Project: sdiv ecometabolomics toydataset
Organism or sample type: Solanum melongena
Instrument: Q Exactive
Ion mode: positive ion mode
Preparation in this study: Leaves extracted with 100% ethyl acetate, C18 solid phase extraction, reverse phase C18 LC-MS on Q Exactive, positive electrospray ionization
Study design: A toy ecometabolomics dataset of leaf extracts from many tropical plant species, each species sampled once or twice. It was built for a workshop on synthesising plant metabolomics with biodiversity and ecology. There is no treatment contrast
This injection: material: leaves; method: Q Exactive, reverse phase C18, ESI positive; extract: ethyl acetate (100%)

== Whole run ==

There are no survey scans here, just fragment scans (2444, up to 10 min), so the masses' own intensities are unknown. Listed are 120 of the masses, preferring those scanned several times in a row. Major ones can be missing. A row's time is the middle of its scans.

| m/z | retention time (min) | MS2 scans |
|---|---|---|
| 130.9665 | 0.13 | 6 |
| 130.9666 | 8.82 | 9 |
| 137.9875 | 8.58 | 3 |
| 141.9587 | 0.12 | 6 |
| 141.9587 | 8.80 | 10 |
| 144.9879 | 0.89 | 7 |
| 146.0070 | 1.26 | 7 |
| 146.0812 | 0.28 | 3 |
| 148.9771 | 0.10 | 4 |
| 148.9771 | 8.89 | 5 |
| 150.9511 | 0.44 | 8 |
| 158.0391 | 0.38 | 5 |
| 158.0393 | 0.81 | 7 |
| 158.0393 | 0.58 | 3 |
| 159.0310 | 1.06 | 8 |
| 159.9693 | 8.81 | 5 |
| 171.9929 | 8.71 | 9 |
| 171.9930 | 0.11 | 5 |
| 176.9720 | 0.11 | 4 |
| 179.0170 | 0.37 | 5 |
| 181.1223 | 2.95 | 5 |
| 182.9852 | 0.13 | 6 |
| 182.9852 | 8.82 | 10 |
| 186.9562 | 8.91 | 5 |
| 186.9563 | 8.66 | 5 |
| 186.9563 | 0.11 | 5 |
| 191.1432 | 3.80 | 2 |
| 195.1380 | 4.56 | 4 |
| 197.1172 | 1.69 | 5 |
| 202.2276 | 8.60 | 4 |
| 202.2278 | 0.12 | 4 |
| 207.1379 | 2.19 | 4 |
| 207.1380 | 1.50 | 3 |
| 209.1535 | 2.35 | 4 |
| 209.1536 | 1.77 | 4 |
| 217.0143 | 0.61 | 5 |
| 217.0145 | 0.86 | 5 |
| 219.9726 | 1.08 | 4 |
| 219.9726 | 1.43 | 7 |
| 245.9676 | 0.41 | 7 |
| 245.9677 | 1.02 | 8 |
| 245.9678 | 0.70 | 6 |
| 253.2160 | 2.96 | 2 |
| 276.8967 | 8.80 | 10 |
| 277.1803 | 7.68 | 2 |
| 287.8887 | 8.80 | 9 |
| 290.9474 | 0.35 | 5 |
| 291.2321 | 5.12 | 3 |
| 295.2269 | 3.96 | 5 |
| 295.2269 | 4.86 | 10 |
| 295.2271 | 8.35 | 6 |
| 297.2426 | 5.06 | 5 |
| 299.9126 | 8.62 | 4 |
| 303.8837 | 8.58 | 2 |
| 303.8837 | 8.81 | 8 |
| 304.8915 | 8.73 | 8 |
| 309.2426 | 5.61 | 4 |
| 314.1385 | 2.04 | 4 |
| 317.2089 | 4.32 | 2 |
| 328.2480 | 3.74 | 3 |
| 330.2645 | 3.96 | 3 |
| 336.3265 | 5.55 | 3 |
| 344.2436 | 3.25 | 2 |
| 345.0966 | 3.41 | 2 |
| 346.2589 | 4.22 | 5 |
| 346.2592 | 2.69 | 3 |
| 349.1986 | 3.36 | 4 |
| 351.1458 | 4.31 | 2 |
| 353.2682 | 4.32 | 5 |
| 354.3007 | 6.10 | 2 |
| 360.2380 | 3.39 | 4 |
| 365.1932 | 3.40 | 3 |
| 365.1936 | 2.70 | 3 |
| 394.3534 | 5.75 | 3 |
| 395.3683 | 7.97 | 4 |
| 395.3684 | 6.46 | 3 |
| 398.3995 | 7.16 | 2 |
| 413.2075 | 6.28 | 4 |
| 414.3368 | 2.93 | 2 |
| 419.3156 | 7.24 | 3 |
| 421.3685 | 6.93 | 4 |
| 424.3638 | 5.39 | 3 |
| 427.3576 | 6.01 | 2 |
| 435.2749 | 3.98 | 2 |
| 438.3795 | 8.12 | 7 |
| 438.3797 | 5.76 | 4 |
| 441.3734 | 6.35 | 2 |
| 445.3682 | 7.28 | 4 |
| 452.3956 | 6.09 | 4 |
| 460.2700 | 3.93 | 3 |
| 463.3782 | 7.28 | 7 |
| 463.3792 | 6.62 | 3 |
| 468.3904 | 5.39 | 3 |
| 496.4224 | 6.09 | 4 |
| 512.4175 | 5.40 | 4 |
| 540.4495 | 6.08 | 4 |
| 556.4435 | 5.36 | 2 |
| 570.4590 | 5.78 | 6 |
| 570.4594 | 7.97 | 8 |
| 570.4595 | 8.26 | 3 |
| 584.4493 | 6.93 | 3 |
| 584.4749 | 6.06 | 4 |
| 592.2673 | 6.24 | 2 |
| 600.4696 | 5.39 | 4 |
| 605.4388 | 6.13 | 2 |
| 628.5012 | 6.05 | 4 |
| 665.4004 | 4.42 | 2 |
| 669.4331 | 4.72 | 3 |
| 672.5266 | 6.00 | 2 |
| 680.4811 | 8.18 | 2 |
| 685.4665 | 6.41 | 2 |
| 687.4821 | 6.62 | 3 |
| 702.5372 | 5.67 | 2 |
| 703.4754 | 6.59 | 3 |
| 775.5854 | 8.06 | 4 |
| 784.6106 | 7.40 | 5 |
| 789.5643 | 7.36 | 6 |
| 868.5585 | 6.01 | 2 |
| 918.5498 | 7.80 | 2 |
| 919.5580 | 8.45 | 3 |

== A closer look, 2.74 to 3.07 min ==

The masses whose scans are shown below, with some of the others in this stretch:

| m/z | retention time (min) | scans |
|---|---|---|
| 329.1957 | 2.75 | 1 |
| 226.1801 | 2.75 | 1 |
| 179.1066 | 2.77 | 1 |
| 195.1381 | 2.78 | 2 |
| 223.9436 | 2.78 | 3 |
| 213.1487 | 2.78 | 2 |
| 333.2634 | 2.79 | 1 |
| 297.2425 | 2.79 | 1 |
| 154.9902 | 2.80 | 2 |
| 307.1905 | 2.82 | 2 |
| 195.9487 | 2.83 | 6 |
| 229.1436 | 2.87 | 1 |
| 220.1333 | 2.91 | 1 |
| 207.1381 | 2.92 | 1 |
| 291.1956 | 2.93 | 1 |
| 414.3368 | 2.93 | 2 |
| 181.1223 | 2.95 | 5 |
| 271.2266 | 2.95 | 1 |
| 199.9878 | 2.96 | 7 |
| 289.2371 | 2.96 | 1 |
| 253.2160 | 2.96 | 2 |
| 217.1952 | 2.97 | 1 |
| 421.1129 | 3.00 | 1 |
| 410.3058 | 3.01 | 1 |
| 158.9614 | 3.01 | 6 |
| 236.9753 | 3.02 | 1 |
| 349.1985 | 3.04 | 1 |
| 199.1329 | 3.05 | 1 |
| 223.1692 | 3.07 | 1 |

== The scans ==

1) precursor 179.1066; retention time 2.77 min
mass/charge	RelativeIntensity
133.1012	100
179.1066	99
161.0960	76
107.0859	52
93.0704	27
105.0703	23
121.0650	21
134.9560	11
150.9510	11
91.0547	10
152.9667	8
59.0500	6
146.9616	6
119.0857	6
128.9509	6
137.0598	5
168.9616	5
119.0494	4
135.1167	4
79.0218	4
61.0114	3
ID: Ion formula C11H15O2+; adduct and structure open.
Peaks: 59.0500 = C3H7O+; 91.0547 = C7H7+ (C4H8O2 lost); 93.0704 = C7H9+ (C4H6O2 lost); 105.0703 = C8H9+ (C3H6O2 lost); 107.0859 = C8H11+ (C3H4O2 lost); 119.0494 = C8H7O+ (C3H8O lost); 119.0857 = C9H11+ (C2H4O2 lost); 121.0650 = C8H9O+ (C3H6O lost); 133.1012 = C10H13+ (CH2O2 lost); 135.1167 = C10H15+ (CO2 lost); 137.0598 = C8H9O2+ (C3H6 lost); 161.0960 = C11H13O+ (H2O lost); 179.1066 = C11H15O2+ precursor
Chance of each structure: Loliolide, CC1(C)CC(O)CC2(C)OC(=O)C=C12 as [M+H-H2O]+: 26%; Actinidiolide, CC1(C)CC=CC2(C)OC(=O)C=C12 as [M+H]+: 14%; 4a,7-dimethyl-6,8a-dihydro-5H-chromen-2-one, CC1=CC2OC(=O)C=CC2(C)CC1 as [M+H]+: 6%; 5,7,7-trimethyl-6,7a-dihydro-1-benzofuran-2-one, CC1=CC2=CC(=O)OC2C(C)(C)C1 as [M+H]+: 3%; something else: 51%

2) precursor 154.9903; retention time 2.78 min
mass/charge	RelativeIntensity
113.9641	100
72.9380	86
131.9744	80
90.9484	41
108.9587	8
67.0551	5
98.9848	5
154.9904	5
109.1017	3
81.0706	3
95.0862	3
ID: Likely inorganic or metal-containing ion.

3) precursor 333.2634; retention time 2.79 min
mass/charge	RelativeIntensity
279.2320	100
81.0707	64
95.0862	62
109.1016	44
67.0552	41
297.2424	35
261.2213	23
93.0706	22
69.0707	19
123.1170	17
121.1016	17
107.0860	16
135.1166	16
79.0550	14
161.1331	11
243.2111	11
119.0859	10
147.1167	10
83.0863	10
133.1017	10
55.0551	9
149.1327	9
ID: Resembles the [M+H]+ spectrum of 13,14-dihydro Prostaglandin F1-alpha (CCCCCC(O)CCC1C(O)CC(O)C1CCCCCCC(=O)O, m/z 359.2792); the precursor differs by -C2H2. That gives C18H36O5 ([M+H]+). Reads as C2H2 fewer. Treat the relationship as a lead only.
Peaks: 55.0551 = C4H7+; 67.0552 = C5H7+; 69.0707 = C5H9+; 79.0550 = C6H7+; 81.0707 = C6H9+; 83.0863 = C6H11+; 93.0706 = C7H9+; 95.0862 = C7H11+; 107.0860 = C8H11+; 109.1016 = C8H13+; 119.0859 = C9H11+; 121.1016 = C9H13+; 123.1170 = C9H15+; 133.1017 = C10H13+; 135.1166 = C10H15+; 147.1167 = C11H15+; 149.1327 = C11H17+; 161.1331 = C12H17+; 243.2111 = C18H27+; 261.2213 = C18H29O+; 279.2320 = C18H31O2+ (3 H2O lost); 297.2424 = C18H33O3+ (2 H2O lost)

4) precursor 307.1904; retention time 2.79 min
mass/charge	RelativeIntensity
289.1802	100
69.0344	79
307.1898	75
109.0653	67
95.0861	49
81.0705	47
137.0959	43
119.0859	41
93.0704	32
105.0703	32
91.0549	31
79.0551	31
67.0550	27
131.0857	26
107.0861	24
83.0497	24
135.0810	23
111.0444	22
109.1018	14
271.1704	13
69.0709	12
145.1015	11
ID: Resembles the [M+H-2H2O]+ spectrum of FA 18:2;O3 (m/z 293.2111); the precursor differs by +O -H2. That gives C18H27O4+. The scaffold is a hypothesis.
Peaks: 67.0550 = C5H7+; 69.0344 = C4H5O+; 69.0709 = C5H9+; 79.0551 = C6H7+; 81.0705 = C6H9+; 83.0497 = C5H7O+; 91.0549 = C7H7+; 93.0704 = C7H9+; 95.0861 = C7H11+; 105.0703 = C8H9+; 107.0861 = C8H11+; 109.0653 = C7H9O+; 109.1018 = C8H13+; 111.0444 = C6H7O2+; 119.0859 = C9H11+; 131.0857 = C10H11+; 135.0810 = C9H11O+; 137.0959 = C9H13O+; 145.1015 = C11H13+; 271.1704 = C18H23O2+ (2 H2O lost); 289.1802 = C18H25O3+ (H2O lost); 307.1898 = C18H27O4+ precursor

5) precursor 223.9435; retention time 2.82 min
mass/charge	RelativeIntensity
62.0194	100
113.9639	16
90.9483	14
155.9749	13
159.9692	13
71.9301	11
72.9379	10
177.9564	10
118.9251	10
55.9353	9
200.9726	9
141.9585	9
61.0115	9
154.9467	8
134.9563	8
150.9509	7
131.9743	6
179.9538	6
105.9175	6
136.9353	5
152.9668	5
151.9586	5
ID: Likely inorganic or metal-containing ion.

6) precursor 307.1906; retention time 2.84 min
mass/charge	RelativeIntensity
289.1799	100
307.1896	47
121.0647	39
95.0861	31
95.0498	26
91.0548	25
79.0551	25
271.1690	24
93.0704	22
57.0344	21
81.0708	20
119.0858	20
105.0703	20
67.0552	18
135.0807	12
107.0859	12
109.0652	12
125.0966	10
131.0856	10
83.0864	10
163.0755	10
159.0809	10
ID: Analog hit: FA 18:2;O3 | [M+H-2H2O]+ | delta +13.9793 | +O -H2. Ion formula C18H27O4+. Reads as CH2 oxidized to a carbonyl. The scaffold is a hypothesis.
Peaks: 67.0552 = C5H7+; 79.0551 = C6H7+; 81.0708 = C6H9+; 83.0864 = C6H11+; 91.0548 = C7H7+; 93.0704 = C7H9+; 95.0498 = C6H7O+; 95.0861 = C7H11+; 105.0703 = C8H9+; 107.0859 = C8H11+; 109.0652 = C7H9O+; 119.0858 = C9H11+; 121.0647 = C8H9O+; 125.0966 = C8H13O+; 131.0856 = C10H11+; 135.0807 = C9H11O+; 159.0809 = C11H11O+; 163.0755 = C10H11O2+; 289.1799 = C18H25O3+ (H2O lost); 307.1896 = C18H27O4+ precursor

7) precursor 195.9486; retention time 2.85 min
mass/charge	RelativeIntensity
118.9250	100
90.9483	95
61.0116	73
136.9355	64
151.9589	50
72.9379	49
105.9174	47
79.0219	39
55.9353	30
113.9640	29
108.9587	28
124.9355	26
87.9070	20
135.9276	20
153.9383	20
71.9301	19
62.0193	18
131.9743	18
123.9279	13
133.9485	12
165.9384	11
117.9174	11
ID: Likely inorganic or metal-containing ion.

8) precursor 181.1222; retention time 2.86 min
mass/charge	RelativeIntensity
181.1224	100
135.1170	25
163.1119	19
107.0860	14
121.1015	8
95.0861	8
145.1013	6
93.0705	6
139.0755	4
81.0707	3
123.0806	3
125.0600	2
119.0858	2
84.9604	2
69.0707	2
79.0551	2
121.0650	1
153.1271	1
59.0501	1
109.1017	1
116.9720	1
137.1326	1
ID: Putatively Dihydroactinidiolide (C11H16O2, [M+H]+): CC1(C)CCCC2(C)OC(=O)C=C12.
Peaks: 59.0501 = C3H7O+; 69.0707 = C5H9+; 79.0551 = C6H7+; 81.0707 = C6H9+; 93.0705 = C7H9+ (C4H8O2 lost); 95.0861 = C7H11+ (C4H6O2 lost); 107.0860 = C8H11+ (C3H6O2 lost); 109.1017 = C8H13+ (C3H4O2 lost); 119.0858 = C9H11+ (C2H6O2 lost); 121.0650 = C8H9O+ (C3H8O lost); 121.1015 = C9H13+ (C2H4O2 lost); 123.0806 = C8H11O+ (C3H6O lost); 125.0600 = C7H9O2+ (C4H8 lost); 135.1170 = C10H15+ (CH2O2 lost); 137.1326 = C10H17+ (CO2 lost); 139.0755 = C8H11O2+ (C3H6 lost); 145.1013 = C11H13+ (2 H2O lost); 153.1271 = C10H17O+ (CO lost); 163.1119 = C11H15O+ (H2O lost); 181.1224 = C11H17O2+ precursor

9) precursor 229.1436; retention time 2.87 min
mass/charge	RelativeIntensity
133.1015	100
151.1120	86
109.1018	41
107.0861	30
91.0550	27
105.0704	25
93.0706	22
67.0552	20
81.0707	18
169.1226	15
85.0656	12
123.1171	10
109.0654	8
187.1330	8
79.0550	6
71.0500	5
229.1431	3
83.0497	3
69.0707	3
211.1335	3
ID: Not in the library, but it fragments like 10-Methoxy-10-oxodecanoic acid (COC(=O)CCCCCCCCC(=O)O) offset by +12.0000 = +C. Likely C12H20O4, observed as [M+H]+. The scaffold is a hypothesis.
Peaks: 67.0552 = C5H7+; 69.0707 = C5H9+; 71.0500 = C4H7O+; 79.0550 = C6H7+; 81.0707 = C6H9+; 83.0497 = C5H7O+; 85.0656 = C5H9O+; 91.0550 = C7H7+; 93.0706 = C7H9+; 105.0704 = C8H9+; 107.0861 = C8H11+; 109.0654 = C7H9O+; 109.1018 = C8H13+; 123.1171 = C9H15+; 133.1015 = C10H13+; 151.1120 = C10H15O+ (C2H6O3 lost); 229.1431 = C12H21O4+ precursor

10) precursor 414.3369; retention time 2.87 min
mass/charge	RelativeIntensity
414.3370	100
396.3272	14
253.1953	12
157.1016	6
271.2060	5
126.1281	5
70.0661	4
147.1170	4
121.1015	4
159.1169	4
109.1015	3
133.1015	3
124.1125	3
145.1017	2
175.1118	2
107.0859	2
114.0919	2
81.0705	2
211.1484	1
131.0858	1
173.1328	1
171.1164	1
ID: Level 2: Solasodine | C27H43NO2 | [M+H]+ | C1(O)CCC2(C)C(=CCC3C2CCC2(C)C3CC3OC4(CCC(C)CN4)C(C)C32)C1.
Peaks: 70.0661 = C4H8N+; 81.0705 = C6H9+; 107.0859 = C8H11+; 109.1015 = C8H13+; 114.0919 = C6H12NO+; 121.1015 = C9H13+; 124.1125 = C8H14N+; 126.1281 = C8H16N+; 131.0858 = C10H11+; 133.1015 = C10H13+; 145.1017 = C11H13+; 147.1170 = C11H15+; 157.1016 = C12H13+; 159.1169 = C12H15+; 173.1328 = C13H17+; 175.1118 = C12H15O+; 211.1484 = C16H19+; 253.1953 = C19H25+; 271.2060 = C19H27O+; 396.3272 = C27H42NO+ (H2O lost); 414.3370 = C27H44NO2+ precursor

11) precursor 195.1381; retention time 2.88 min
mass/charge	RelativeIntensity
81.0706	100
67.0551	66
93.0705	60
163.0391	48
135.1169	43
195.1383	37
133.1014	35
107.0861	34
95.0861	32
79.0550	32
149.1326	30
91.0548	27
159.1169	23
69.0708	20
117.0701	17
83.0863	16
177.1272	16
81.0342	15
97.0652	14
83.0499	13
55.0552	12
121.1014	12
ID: Ion formula C12H19O2+; adduct and structure open.
Peaks: 55.0552 = C4H7+; 67.0551 = C5H7+; 69.0708 = C5H9+; 79.0550 = C6H7+; 81.0342 = C5H5O+; 81.0706 = C6H9+; 83.0499 = C5H7O+; 83.0863 = C6H11+; 91.0548 = C7H7+; 93.0705 = C7H9+; 95.0861 = C7H11+; 97.0652 = C6H9O+ (C6H10O lost); 107.0861 = C8H11+ (C4H8O2 lost); 117.0701 = C9H9+; 121.1014 = C9H13+ (C3H6O2 lost); 133.1014 = C10H13+ (C2H6O2 lost); 135.1169 = C10H15+ (C2H4O2 lost); 149.1326 = C11H17+ (CH2O2 lost); 159.1169 = C12H15+ (2 H2O lost); 177.1272 = C12H17O+ (H2O lost); 195.1383 = C12H19O2+ precursor

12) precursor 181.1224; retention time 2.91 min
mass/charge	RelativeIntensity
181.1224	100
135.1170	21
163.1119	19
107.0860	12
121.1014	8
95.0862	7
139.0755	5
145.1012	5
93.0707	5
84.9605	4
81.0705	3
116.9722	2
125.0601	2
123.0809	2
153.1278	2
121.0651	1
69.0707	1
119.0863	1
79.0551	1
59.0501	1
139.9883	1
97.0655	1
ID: [M+H]+ of Dihydroactinidiolide (C11H16O2); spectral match. CC1(C)CCCC2(C)OC(=O)C=C12.
Peaks: 59.0501 = C3H7O+; 69.0707 = C5H9+; 79.0551 = C6H7+; 81.0705 = C6H9+; 93.0707 = C7H9+ (C4H8O2 lost); 95.0862 = C7H11+ (C4H6O2 lost); 97.0655 = C6H9O+ (C5H8O lost); 107.0860 = C8H11+ (C3H6O2 lost); 119.0863 = C9H11+ (C2H6O2 lost); 121.0651 = C8H9O+ (C3H8O lost); 121.1014 = C9H13+ (C2H4O2 lost); 123.0809 = C8H11O+ (C3H6O lost); 125.0601 = C7H9O2+ (C4H8 lost); 135.1170 = C10H15+ (CH2O2 lost); 139.0755 = C8H11O2+ (C3H6 lost); 145.1012 = C11H13+ (2 H2O lost); 153.1278 = C10H17O+ (CO lost); 163.1119 = C11H15O+ (H2O lost); 181.1224 = C11H17O2+ precursor

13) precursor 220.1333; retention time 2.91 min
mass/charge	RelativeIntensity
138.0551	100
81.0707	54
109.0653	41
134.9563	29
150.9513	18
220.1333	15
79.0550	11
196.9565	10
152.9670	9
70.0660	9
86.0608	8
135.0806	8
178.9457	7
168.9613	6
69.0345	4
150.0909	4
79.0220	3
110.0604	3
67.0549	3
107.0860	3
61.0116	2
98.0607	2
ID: Ion formula C13H18NO2+; adduct and structure open.
Peaks: 70.0660 = C4H8N+; 79.0550 = C6H7+; 81.0707 = C6H9+; 86.0608 = C4H8NO+; 109.0653 = C7H9O+; 135.0806 = C9H11O+ (C4H7NO lost); 138.0551 = C7H8NO2+ (C6H10 lost); 220.1333 = C13H18NO2+ precursor

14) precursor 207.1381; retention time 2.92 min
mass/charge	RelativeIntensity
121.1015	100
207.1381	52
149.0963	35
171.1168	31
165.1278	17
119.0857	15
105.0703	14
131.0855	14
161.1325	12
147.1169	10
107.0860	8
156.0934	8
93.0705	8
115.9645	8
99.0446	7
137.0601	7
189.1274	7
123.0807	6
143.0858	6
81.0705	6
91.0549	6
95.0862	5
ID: Ion formula C13H19O2+; adduct and structure open.
Peaks: 81.0705 = C6H9+; 91.0549 = C7H7+; 93.0705 = C7H9+; 95.0862 = C7H11+; 99.0446 = C5H7O2+; 105.0703 = C8H9+; 107.0860 = C8H11+; 119.0857 = C9H11+ (C4H8O2 lost); 121.1015 = C9H13+ (C4H6O2 lost); 123.0807 = C8H11O+ (C5H8O lost); 131.0855 = C10H11+ (C3H8O2 lost); 137.0601 = C8H9O2+ (C5H10 lost); 143.0858 = C11H11+; 147.1169 = C11H15+ (C2H4O2 lost); 149.0963 = C10H13O+ (C3H6O lost); 161.1325 = C12H17+ (CH2O2 lost); 165.1278 = C11H17O+ (C2H2O lost); 171.1168 = C13H15+ (2 H2O lost); 189.1274 = C13H17O+ (H2O lost); 207.1381 = C13H19O2+ precursor

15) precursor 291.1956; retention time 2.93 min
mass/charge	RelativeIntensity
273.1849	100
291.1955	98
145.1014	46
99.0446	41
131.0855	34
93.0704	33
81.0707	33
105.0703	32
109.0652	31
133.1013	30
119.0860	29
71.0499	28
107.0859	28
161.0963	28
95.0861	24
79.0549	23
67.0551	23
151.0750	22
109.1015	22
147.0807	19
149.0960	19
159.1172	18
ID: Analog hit: Dihydroartemisinin | CC1CCC2C(C)C(O)OC3OC4(C)CCC1C32OO4 | [M+H-2H2O]+ | delta +42.0470 | +C3H6. Ion formula C18H27O3+. Treat the relationship as a lead only.
Peaks: 67.0551 = C5H7+; 71.0499 = C4H7O+; 79.0549 = C6H7+; 81.0707 = C6H9+; 93.0704 = C7H9+; 95.0861 = C7H11+; 105.0703 = C8H9+; 107.0859 = C8H11+; 109.0652 = C7H9O+; 109.1015 = C8H13+; 119.0860 = C9H11+; 131.0855 = C10H11+; 133.1013 = C10H13+; 145.1014 = C11H13+; 147.0807 = C10H11O+; 149.0960 = C10H13O+; 151.0750 = C9H11O2+; 159.1172 = C12H15+; 161.0963 = C11H13O+; 273.1849 = C18H25O2+ (H2O lost); 291.1955 = C18H27O3+ precursor

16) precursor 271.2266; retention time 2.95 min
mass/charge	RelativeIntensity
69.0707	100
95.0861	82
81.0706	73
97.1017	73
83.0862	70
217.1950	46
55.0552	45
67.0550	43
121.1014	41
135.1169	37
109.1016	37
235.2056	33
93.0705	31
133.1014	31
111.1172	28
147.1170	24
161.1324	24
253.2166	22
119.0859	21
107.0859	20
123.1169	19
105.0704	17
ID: Ion formula C16H31O3+; adduct and structure open. Class: Fatty Acyls.
Peaks: 55.0552 = C4H7+; 67.0550 = C5H7+; 69.0707 = C5H9+; 81.0706 = C6H9+; 83.0862 = C6H11+; 93.0705 = C7H9+; 95.0861 = C7H11+; 97.1017 = C7H13+; 105.0704 = C8H9+; 107.0859 = C8H11+; 109.1016 = C8H13+; 111.1172 = C8H15+; 119.0859 = C9H11+; 121.1014 = C9H13+; 123.1169 = C9H15+; 133.1014 = C10H13+; 135.1169 = C10H15+; 147.1170 = C11H15+; 217.1950 = C16H25+ (3 H2O lost); 235.2056 = C16H27O+ (2 H2O lost); 253.2166 = C16H29O2+ (H2O lost)

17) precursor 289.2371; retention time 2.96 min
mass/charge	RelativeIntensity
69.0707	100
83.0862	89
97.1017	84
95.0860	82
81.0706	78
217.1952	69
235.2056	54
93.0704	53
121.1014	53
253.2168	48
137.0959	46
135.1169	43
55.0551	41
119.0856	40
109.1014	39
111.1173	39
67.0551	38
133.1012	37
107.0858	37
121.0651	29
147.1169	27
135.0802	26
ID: Likely formula C16H32O4 ([M+H]+, ion C16H33O4+). Class: Fatty Acyls.
Peaks: 55.0551 = C4H7+; 67.0551 = C5H7+; 69.0707 = C5H9+; 81.0706 = C6H9+; 83.0862 = C6H11+; 93.0704 = C7H9+; 95.0860 = C7H11+; 97.1017 = C7H13+; 107.0858 = C8H11+; 109.1014 = C8H13+; 111.1173 = C8H15+; 119.0856 = C9H11+; 121.0651 = C8H9O+; 121.1014 = C9H13+; 133.1012 = C10H13+; 135.0802 = C9H11O+; 135.1169 = C10H15+; 137.0959 = C9H13O+; 147.1169 = C11H15+; 217.1952 = C16H25+; 235.2056 = C16H27O+ (3 H2O lost); 253.2168 = C16H29O2+ (2 H2O lost)
Chance of each structure for C16H32O4 [M+H]+: 10,16-dihydroxyhexadecanoic acid, O=C(O)CCCCCCCCC(O)CCCCCCO: 13%; 9,16-dihydroxy-palmitic acid, O=C(O)CCCCCCCC(O)CCCCCCCO: 5%; 11,16-dihydroxyhexadecanoic acid, O=C(O)CCCCCCCCCC(O)CCCCCO: 3%; something else: 79%

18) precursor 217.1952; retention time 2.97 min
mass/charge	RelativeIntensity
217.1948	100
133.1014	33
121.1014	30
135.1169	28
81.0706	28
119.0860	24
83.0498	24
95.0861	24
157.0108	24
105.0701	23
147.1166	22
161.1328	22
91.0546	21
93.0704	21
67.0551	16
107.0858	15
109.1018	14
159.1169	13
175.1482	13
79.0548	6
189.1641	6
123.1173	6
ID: Ion formula C16H25+; adduct and structure open.
Peaks: 67.0551 = C5H7+; 79.0548 = C6H7+; 81.0706 = C6H9+; 91.0546 = C7H7+; 93.0704 = C7H9+; 95.0861 = C7H11+; 105.0701 = C8H9+; 107.0858 = C8H11+; 109.1018 = C8H13+; 119.0860 = C9H11+ (C7H14 lost); 121.1014 = C9H13+ (C7H12 lost); 123.1173 = C9H15+ (C7H10 lost); 133.1014 = C10H13+ (C6H12 lost); 135.1169 = C10H15+ (C6H10 lost); 147.1166 = C11H15+ (C5H10 lost); 159.1169 = C12H15+ (C4H10 lost); 161.1328 = C12H17+ (C4H8 lost); 175.1482 = C13H19+ (C3H6 lost); 189.1641 = C14H21+ (C2H4 lost); 217.1948 = C16H25+ precursor

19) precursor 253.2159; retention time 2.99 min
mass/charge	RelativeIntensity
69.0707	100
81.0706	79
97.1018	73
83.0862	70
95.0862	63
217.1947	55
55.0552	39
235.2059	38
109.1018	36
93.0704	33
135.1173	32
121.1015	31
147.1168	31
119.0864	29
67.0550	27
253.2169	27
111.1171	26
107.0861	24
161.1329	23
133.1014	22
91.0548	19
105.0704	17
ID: Comes out with scan 17, and together they fit one molecule, C16H32O4, as [M+H]+ there and [M+H-2H2O]+ here. So this ion is probably C16H29O2+.
Peaks: 55.0552 = C4H7+; 67.0550 = C5H7+; 69.0707 = C5H9+; 81.0706 = C6H9+; 83.0862 = C6H11+; 91.0548 = C7H7+; 93.0704 = C7H9+; 95.0862 = C7H11+; 97.1018 = C7H13+; 105.0704 = C8H9+; 107.0861 = C8H11+; 109.1018 = C8H13+; 111.1171 = C8H15+; 119.0864 = C9H11+; 121.1015 = C9H13+; 133.1014 = C10H13+; 135.1173 = C10H15+; 235.2059 = C16H27O+ (H2O lost); 253.2169 = C16H29O2+ precursor

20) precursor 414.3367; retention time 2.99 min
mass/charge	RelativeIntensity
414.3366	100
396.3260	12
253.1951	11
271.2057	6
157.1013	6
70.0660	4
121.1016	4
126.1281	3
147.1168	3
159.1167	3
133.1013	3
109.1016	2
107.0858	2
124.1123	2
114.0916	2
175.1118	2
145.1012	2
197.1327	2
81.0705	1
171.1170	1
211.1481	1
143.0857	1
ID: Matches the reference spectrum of Solasodine. Formula C27H43NO2, ion [M+H]+, structure CC1CCC2(NC1)OC1CC3C4CC=C5CC(O)CCC5(C)C4CCC3(C)C1C2C.
Peaks: 70.0660 = C4H8N+; 81.0705 = C6H9+; 107.0858 = C8H11+; 109.1016 = C8H13+; 114.0916 = C6H12NO+; 121.1016 = C9H13+; 124.1123 = C8H14N+; 126.1281 = C8H16N+; 133.1013 = C10H13+; 143.0857 = C11H11+; 145.1012 = C11H13+; 147.1168 = C11H15+; 157.1013 = C12H13+; 159.1167 = C12H15+; 171.1170 = C13H15+; 175.1118 = C12H15O+; 197.1327 = C15H17+; 211.1481 = C16H19+; 253.1951 = C19H25+; 271.2057 = C19H27O+; 396.3260 = C27H42NO+ (H2O lost); 414.3366 = C27H44NO2+ precursor

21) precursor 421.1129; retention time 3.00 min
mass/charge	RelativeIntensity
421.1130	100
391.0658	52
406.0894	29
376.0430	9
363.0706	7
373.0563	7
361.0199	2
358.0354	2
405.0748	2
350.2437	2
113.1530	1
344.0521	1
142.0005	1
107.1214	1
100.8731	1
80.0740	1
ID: Likely formula C20H20O10 ([M+H]+, ion C20H21O10+).
Peaks: 373.0563 = C18H13O9+; 391.0658 = C18H15O10+ (C2H6 lost); 406.0894 = C19H18O10+•; 421.1130 = C20H21O10+ precursor

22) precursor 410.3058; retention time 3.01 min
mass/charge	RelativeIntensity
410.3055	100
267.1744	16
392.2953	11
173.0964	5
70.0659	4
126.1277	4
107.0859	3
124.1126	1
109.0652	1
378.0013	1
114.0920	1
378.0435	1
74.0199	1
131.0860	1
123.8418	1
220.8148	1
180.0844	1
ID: Ion formula C27H40NO2+; adduct and structure open. Class: Steroids and steroid derivatives.
Peaks: 70.0659 = C4H8N+; 107.0859 = C8H11+; 109.0652 = C7H9O+; 114.0920 = C6H12NO+; 124.1126 = C8H14N+; 126.1277 = C8H16N+; 131.0860 = C10H11+; 173.0964 = C12H13O+; 267.1744 = C19H23O+; 392.2953 = C27H38NO+ (H2O lost); 410.3055 = C27H40NO2+ precursor

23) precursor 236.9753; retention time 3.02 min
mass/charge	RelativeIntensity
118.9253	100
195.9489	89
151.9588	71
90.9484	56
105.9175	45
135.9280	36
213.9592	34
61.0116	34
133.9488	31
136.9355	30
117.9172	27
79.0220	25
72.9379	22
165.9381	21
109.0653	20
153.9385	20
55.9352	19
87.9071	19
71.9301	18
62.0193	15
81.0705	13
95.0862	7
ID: Likely inorganic or metal-containing ion.

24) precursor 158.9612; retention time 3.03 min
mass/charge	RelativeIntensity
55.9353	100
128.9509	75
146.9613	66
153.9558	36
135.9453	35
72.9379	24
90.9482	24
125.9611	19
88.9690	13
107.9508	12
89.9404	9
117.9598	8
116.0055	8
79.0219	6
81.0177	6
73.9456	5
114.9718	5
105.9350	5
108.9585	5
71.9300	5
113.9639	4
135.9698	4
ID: Likely inorganic or metal-containing ion.

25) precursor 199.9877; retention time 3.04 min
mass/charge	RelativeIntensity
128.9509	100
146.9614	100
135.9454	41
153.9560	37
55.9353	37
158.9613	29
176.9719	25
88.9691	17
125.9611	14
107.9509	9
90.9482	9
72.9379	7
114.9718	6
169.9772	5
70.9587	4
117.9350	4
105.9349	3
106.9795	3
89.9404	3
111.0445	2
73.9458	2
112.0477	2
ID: Likely inorganic or metal-containing ion.

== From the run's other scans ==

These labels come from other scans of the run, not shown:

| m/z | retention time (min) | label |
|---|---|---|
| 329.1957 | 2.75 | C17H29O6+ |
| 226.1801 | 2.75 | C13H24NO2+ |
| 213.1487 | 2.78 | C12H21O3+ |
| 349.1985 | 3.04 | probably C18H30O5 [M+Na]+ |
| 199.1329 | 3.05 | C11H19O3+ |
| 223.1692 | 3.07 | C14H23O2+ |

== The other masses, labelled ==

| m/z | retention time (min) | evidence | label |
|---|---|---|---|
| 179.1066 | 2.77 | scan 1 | C11H15O2+ |
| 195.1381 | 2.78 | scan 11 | C12H19O2+ |
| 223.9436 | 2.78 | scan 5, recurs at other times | probably an inorganic or metal-containing ion (perhaps background, or a peak's tail) |
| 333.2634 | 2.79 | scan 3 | probably C18H36O5 [M+H]+ |
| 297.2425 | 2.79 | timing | probably [M+H-2H2O]+ of the molecule that gives 333.2634 (C18H36O5) |
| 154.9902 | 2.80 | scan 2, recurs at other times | probably an inorganic or metal-containing ion (perhaps background, or a peak's tail) |
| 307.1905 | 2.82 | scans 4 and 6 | C18H27O4+ |
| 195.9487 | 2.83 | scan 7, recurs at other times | probably an inorganic or metal-containing ion (perhaps background, or a peak's tail) |
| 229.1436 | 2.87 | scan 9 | probably C12H20O4 [M+H]+ |
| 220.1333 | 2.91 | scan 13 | C13H18NO2+ |
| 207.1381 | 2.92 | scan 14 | C13H19O2+ |
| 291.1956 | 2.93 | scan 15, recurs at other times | C18H27O3+ (perhaps background, or a peak's tail) |
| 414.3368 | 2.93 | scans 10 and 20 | putatively Solasodine, C27H43NO2 [M+H]+ |
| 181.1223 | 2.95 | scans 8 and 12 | putatively Dihydroactinidiolide, C11H16O2 [M+H]+ |
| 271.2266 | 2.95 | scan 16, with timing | probably [M+H-H2O]+ of the molecule that gives 289.2371 (C16H32O4) |
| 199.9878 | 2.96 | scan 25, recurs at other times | probably an inorganic or metal-containing ion (perhaps background, or a peak's tail) |
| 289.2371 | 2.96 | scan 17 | probably C16H32O4 [M+H]+ |
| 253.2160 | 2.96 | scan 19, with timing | probably [M+H-2H2O]+ of the molecule that gives 289.2371 (C16H32O4) |
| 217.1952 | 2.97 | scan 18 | C16H25+ |
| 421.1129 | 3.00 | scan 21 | probably C20H20O10 [M+H]+ |
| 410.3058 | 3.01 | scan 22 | C27H40NO2+ |
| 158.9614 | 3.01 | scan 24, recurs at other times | probably an inorganic or metal-containing ion (perhaps background, or a peak's tail) |
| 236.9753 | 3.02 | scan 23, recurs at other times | probably an inorganic or metal-containing ion (perhaps background, or a peak's tail) |

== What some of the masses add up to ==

- At 2.79 min, 2 masses probably come from one molecule, C18H36O5: 333.2634 [M+H]+ and 297.2425 [M+H-2H2O]+.
- At 2.96 min, 3 masses probably come from one molecule, C16H32O4: 289.2371 [M+H]+, 271.2266 [M+H-H2O]+ and 253.2160 [M+H-2H2O]+.